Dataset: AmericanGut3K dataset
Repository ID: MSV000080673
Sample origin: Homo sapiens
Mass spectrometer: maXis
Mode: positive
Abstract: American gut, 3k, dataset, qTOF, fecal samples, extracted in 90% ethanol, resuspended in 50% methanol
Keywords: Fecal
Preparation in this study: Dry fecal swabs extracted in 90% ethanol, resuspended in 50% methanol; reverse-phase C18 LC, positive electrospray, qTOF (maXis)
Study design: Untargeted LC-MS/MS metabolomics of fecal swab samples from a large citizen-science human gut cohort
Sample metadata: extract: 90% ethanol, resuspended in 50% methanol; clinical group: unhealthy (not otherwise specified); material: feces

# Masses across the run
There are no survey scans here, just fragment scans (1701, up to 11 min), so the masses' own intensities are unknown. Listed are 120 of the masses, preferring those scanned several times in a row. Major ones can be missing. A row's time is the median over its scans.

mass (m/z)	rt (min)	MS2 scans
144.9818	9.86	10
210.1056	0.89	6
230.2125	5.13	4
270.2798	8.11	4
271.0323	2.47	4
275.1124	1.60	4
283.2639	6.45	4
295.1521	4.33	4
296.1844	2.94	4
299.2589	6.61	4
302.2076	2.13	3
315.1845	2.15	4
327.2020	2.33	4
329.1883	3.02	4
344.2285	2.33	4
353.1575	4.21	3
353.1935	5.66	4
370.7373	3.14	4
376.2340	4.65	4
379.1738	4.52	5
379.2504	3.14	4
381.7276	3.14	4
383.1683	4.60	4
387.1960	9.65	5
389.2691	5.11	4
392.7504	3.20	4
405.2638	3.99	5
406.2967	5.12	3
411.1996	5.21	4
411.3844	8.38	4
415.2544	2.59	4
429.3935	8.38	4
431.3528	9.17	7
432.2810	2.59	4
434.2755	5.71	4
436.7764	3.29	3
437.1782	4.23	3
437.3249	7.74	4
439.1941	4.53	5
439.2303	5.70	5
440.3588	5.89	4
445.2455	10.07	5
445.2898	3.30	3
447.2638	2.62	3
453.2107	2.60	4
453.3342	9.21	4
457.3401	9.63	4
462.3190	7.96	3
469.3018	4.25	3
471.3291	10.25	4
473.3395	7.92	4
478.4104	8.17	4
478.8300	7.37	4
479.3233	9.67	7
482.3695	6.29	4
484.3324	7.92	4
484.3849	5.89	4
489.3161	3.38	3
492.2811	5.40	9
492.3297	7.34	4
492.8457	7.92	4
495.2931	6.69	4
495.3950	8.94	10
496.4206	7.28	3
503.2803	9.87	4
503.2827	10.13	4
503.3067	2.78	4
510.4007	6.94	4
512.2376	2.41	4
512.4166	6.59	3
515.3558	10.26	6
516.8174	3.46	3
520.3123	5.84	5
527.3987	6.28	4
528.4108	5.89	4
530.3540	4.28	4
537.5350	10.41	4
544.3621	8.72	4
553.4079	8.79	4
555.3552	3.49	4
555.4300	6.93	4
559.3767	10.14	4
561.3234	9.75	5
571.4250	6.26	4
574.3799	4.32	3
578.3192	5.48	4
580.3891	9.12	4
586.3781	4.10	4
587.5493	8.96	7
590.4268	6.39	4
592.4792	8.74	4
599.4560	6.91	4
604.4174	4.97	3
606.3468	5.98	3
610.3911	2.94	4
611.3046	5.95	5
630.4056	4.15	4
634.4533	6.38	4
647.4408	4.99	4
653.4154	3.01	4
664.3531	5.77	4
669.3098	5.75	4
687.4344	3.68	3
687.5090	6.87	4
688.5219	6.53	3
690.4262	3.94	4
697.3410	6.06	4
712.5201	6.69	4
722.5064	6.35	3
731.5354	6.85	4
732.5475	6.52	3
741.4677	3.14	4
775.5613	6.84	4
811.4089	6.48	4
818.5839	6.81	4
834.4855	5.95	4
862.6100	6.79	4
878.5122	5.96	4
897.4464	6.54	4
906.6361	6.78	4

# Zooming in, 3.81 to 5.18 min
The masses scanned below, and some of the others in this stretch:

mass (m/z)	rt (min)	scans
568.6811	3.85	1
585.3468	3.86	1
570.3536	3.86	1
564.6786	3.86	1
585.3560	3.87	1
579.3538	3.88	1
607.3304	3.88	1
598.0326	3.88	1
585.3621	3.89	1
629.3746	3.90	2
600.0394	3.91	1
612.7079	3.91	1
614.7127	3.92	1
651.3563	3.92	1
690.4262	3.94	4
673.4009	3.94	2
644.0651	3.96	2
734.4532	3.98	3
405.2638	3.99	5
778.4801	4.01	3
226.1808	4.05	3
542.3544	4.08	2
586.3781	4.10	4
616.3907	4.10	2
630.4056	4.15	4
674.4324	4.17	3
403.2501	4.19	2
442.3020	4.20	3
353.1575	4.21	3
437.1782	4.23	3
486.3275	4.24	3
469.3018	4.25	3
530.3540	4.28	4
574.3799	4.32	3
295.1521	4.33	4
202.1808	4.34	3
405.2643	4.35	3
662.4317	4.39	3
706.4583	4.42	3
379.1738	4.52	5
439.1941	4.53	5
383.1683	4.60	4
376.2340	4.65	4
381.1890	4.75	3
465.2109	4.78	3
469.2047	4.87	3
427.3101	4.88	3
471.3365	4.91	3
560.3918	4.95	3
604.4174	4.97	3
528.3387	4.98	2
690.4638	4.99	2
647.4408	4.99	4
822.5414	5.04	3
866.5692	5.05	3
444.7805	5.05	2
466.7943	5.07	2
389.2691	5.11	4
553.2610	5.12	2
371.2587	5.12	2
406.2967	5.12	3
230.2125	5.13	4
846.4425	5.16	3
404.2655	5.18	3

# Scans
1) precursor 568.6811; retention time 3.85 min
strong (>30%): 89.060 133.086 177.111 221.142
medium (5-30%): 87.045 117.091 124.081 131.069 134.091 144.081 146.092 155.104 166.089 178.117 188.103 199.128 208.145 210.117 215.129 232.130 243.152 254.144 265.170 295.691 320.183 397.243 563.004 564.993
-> By mass alone: 144.081 C10H10N+, 89.060 C4H9O2+. Possible markers: 89.060 (polyethylene glycol unit). No confident formula. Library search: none.

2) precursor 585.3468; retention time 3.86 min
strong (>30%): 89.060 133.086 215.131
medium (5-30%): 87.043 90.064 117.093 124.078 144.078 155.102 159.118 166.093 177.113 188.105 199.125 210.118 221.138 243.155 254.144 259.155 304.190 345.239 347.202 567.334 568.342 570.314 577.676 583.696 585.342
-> Mass differences fit H2O to 567.334. Ion formula probably C27H53O13+. A better scan would help confirm this.

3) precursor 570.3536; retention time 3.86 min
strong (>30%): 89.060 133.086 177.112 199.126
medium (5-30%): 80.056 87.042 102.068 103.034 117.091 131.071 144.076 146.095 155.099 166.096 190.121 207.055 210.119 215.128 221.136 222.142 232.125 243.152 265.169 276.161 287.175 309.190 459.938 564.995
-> By mass alone: 117.091 C6H13O2+, 89.060 C4H9O2+. Possible markers: 89.060 (polyethylene glycol unit). No confident formula. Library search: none.

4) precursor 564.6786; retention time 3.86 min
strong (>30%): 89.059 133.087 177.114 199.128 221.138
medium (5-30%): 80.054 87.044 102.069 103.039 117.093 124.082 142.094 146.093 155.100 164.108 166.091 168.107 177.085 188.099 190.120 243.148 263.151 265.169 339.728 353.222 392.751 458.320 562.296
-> By mass alone: 164.108 C10H14NO+, 103.039 C4H7O3+, 89.059 C4H9O2+, 87.044 C4H7O2+. Possible markers: 89.059 (polyethylene glycol unit). No confident formula. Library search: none.

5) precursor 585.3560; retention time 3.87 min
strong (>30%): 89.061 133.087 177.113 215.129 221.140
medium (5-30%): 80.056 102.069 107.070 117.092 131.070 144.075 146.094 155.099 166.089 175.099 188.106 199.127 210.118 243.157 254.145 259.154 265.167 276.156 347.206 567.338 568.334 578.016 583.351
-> By mass alone: 107.070 C4H11O3+, 89.061 C4H9O2+. Possible markers: 89.061 (polyethylene glycol unit). No confident formula. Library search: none.

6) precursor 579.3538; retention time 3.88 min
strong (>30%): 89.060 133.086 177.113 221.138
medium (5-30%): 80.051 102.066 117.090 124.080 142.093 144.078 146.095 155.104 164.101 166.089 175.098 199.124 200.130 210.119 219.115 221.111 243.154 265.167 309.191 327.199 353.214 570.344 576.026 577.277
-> Ion formula probably C32H51O9+. A better scan would help confirm this. Confidence 0.86.

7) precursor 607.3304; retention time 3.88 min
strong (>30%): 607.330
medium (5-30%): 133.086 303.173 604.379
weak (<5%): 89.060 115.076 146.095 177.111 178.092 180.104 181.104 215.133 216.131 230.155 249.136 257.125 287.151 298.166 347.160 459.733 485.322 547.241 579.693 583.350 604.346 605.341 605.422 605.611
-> Ion formula probably C29H51O13+. A better scan would help confirm this.

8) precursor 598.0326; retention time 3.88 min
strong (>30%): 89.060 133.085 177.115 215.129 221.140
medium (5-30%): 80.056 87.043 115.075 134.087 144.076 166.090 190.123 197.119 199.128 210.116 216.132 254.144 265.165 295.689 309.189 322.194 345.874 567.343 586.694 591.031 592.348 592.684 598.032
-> By mass alone: 89.060 C4H9O2+, 87.043 C4H7O2+. Possible markers: 89.060 (polyethylene glycol unit). No confident formula. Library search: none.

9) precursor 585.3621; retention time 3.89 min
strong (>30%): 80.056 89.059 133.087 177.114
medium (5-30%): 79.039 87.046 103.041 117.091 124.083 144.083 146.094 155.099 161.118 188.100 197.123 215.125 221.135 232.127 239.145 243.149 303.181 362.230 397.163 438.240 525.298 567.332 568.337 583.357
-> Mass differences fit NH3 to 568.337. By mass alone: 117.091 C6H13O2+, 89.059 C4H9O2+, 79.039 C2H7O3+. Possible markers: 89.059 (polyethylene glycol unit). No confident formula. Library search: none.

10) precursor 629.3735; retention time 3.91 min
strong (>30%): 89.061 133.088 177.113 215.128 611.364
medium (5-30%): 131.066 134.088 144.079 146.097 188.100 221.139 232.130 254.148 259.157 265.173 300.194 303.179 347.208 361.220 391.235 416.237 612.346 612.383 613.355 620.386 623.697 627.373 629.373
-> Mass differences fit H2O to 611.364. C29H57O14+; most likely C29H56O14 as [M+H]+. No structure assigned. A better scan would help confirm this. Confidence 0.70.
Candidates for C29H56O14 [M+H]+, with the chance of each: 27% C#CCOCCOCCOCCOCCOCCOCCOCCOCCOCCOCCOCCOCCOCCO; 73% other

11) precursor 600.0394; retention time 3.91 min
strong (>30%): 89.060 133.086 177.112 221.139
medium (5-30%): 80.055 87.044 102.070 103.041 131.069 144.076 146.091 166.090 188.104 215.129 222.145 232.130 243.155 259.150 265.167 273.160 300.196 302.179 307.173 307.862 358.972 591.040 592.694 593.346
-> By mass alone: 144.076 C5H10N3O2+, 89.060 C4H9O2+, 87.044 C4H7O2+. Possible markers: 89.060 (polyethylene glycol unit). No confident formula. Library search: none.

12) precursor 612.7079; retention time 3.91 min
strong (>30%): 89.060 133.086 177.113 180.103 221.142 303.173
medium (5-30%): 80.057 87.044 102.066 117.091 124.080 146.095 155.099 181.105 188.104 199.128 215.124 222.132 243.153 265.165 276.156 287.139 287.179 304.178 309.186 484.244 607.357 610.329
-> By mass alone: 146.095 C10H12N+, 117.091 C6H13O2+, 102.066 C3H8N3O+, 89.060 C4H9O2+, 87.044 C4H7O2+. Possible markers: 89.060 (polyethylene glycol unit). No confident formula. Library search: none.

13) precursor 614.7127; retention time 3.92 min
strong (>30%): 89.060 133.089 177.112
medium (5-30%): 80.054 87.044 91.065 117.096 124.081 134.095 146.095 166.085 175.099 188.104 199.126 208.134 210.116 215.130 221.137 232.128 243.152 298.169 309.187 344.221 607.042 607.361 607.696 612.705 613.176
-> By mass alone: 146.095 C10H12N+, 89.060 C4H9O2+, 87.044 C4H7O2+. Possible markers: 89.060 (polyethylene glycol unit). No confident formula. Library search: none.

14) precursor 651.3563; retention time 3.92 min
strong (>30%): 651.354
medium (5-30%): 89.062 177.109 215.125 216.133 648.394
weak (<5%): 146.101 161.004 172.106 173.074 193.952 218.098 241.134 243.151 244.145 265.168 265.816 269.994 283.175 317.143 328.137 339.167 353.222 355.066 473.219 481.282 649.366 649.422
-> Appears at about the same time as scan 10, and together they fit one molecule, C29H56O14, as [M+H]+ there and [M+Na]+ here. That would make the ion C29H56NaO14+.

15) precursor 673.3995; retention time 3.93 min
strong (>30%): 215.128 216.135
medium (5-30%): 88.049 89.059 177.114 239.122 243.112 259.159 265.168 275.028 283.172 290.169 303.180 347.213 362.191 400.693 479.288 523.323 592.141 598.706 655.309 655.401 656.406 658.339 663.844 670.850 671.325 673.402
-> Ion formula probably C31H61O15+. A better scan would help confirm this. Confidence 0.80.

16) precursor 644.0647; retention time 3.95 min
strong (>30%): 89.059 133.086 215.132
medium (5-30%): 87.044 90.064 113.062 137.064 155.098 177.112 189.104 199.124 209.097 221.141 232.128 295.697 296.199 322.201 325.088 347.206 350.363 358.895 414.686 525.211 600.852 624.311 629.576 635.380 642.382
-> By mass alone: 89.059 C4H9O2+, 87.044 C4H7O2+. Possible markers: 89.059 (polyethylene glycol unit). No confident formula. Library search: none.

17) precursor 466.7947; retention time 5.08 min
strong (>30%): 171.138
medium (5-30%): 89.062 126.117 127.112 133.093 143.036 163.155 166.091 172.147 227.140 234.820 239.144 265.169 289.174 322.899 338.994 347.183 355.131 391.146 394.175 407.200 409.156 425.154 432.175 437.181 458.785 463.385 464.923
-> By mass alone: 163.155 C6H19N4O+, 127.112 C8H15O+. No confident formula. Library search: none.

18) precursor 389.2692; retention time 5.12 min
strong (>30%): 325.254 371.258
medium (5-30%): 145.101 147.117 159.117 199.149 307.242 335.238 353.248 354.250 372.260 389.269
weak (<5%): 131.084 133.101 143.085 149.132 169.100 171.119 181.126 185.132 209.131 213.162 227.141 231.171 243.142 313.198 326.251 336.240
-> Mass differences fit H2O to 371.258, 2 H2O to 353.248, CH2O2 + H2O to 325.254. Tentatively 3,12-Diketocholanic acid, CC(CCC(=O)O)C1CCC2C3CCC4CC(=O)CCC4(C)C3CC(=O)C12C or a related isomer (C24H36O4, [M+H]+). Confidence 0.51.
Candidates for C24H36O4 [M+H]+, with the chance of each: 32% 3,12-Diketocholanic acid, CC(CCC(=O)O)C1CCC2C3CCC4CC(=O)CCC4(C)C3CC(=O)C12C; 5% 7,12-Dioxo-5beta-cholan-24-oic acid, CC(CCC(=O)O)C1CCC2C3C(=O)CC4CCCCC4(C)C3CC(=O)C12C; 63% other

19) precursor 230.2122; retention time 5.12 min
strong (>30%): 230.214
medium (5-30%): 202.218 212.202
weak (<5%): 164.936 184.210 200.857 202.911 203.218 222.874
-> Mass differences fit H2O to 212.202, CO to 202.218. No confident formula. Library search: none.

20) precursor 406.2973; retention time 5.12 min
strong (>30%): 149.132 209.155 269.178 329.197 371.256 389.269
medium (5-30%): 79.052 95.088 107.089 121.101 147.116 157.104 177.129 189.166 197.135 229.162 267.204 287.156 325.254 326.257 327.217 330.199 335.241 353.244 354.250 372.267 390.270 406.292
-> Elutes with scan 18, and the two masses fit one molecule, C24H36O4, as [M+H]+ there and [M+NH4]+ here. That would make the ion C24H40NO4+.
Candidates for C24H36O4 [M+NH4]+, with the chance of each: 45% 3,12-Diketocholanic acid, CC(CCC(=O)O)C1CCC2C3CCC4CC(=O)CCC4(C)C3CC(=O)C12C; 7% 3,7-Diketocholanic acid, CC(CCC(=O)O)C1CCC2C3C(=O)CC4CC(=O)CCC4(C)C3CCC12C; 6% 3,6-Diketocholanic acid, CC(CCC(=O)O)C1CCC2C3CC(=O)C4CC(=O)CCC4(C)C3CCC12C; 3% CC(CCC(=O)O)C1CCC2C3C(=O)CC4CCCCC4(C)C3C(=O)CC12C; 39% other

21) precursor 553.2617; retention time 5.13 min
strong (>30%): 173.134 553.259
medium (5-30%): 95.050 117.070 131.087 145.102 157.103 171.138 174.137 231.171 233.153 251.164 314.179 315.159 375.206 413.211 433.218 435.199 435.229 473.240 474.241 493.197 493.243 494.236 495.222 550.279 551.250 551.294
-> Ion formula probably C26H42NaO11+. A better scan would help confirm this.

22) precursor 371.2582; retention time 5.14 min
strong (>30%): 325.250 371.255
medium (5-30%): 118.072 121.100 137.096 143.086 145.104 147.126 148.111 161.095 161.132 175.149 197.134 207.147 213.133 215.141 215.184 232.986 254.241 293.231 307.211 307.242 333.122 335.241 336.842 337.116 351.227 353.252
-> Elutes with scan 18, and the two masses fit one molecule, C24H36O4, as [M+H]+ there and [M+H-H2O]+ here. So this ion is probably C24H35O3+.

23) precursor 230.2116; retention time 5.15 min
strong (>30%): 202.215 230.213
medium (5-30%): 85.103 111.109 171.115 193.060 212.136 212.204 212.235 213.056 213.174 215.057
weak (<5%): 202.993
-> Mass differences fit CO to 202.215. Candidate ion formulas, none certain: C13H28NO2+ 0.34. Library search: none.

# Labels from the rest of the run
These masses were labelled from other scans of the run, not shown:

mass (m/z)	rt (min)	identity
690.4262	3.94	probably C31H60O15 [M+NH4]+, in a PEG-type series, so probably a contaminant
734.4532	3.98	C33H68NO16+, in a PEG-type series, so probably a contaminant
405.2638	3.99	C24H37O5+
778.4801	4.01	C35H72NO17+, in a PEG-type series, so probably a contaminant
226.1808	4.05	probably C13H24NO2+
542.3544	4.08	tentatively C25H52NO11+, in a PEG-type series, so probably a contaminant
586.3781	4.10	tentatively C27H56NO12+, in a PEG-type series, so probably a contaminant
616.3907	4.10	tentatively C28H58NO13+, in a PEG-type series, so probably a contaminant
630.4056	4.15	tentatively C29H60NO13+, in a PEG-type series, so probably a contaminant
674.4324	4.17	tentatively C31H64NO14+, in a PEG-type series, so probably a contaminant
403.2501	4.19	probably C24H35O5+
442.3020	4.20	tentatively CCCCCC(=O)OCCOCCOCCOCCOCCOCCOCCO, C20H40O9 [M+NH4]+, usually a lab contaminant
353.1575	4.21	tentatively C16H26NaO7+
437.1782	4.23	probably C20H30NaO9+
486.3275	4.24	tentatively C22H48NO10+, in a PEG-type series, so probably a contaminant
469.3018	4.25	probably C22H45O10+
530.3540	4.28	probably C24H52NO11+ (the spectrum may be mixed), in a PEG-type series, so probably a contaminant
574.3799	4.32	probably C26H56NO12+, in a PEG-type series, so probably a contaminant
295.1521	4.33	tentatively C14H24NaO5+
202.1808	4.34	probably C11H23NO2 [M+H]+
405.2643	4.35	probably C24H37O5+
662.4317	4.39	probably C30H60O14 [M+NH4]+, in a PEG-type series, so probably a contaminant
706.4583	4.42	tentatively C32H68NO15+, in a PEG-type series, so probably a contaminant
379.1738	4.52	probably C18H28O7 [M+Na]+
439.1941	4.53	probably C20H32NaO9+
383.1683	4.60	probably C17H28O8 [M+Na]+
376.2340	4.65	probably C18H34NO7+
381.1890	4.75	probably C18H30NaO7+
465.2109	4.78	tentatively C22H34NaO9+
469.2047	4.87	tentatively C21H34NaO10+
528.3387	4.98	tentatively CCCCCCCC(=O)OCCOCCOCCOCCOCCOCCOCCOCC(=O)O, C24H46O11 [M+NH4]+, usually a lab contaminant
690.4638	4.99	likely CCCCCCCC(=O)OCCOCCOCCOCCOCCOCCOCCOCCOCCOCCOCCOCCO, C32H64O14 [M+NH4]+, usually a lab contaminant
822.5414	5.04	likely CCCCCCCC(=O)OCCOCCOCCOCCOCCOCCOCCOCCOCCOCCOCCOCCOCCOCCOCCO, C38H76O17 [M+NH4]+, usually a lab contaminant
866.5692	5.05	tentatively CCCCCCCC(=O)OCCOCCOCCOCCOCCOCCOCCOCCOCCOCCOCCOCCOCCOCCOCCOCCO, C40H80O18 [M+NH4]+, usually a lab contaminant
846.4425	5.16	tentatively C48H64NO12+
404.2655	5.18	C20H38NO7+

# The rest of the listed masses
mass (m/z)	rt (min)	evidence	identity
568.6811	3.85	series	likely a PEG-type polymer or detergent, one of a series with steps of C2H4O
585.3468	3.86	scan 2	tentatively C27H53O13+
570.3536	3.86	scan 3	unknown
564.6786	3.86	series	likely a PEG-type polymer or detergent, one of a series with steps of C2H4O
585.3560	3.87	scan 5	unknown
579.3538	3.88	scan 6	tentatively C32H51O9+, in a PEG-type series, so probably a contaminant
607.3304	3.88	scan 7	tentatively C29H51O13+
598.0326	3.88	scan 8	unknown
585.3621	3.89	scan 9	unknown
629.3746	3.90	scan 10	probably C29H56O14 [M+H]+
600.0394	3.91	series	likely a PEG-type polymer or detergent, one of a series with steps of C2H4O
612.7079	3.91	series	likely a PEG-type polymer or detergent, one of a series with steps of C2H4O
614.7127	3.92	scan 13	unknown
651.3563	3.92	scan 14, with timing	probably [M+Na]+ of the molecule that gives 629.3746 (C29H56O14)
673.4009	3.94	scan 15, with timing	probably [M+H]+ of the molecule that gives 690.4262 (C31H60O15), in a PEG-type series, so probably a contaminant
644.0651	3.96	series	likely a PEG-type polymer or detergent, one of a series with steps of C2H4O
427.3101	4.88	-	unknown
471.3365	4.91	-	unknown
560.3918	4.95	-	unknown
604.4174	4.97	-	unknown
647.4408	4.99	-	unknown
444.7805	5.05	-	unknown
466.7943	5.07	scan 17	unknown
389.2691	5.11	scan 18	tentatively 3,12-Diketocholanic acid or an isomer, C24H36O4 [M+H]+
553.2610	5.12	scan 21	tentatively C26H42NaO11+
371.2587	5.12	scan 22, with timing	probably [M+H-H2O]+ of the molecule that gives 389.2691 (tentatively 3,12-Diketocholanic acid or an isomer)
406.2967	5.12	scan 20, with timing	probably [M+NH4]+ of the molecule that gives 389.2691 (tentatively 3,12-Diketocholanic acid or an isomer)
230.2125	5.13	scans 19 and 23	unknown

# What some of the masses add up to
- At 3.90 min, 2 masses probably come from one molecule, C29H56O14: 629.3746 [M+H]+ and 651.3563 [M+Na]+.
- At 3.94 min, 2 masses probably come from one molecule, C31H60O15, in a PEG-type series, so probably a contaminant: 690.4262 [M+NH4]+ and 673.4009 [M+H]+.
- At 5.11 min, 3 masses probably come from one molecule, tentatively 3,12-Diketocholanic acid or an isomer (C24H36O4): 389.2691 [M+H]+, 406.2967 [M+NH4]+ and 371.2587 [M+H-H2O]+.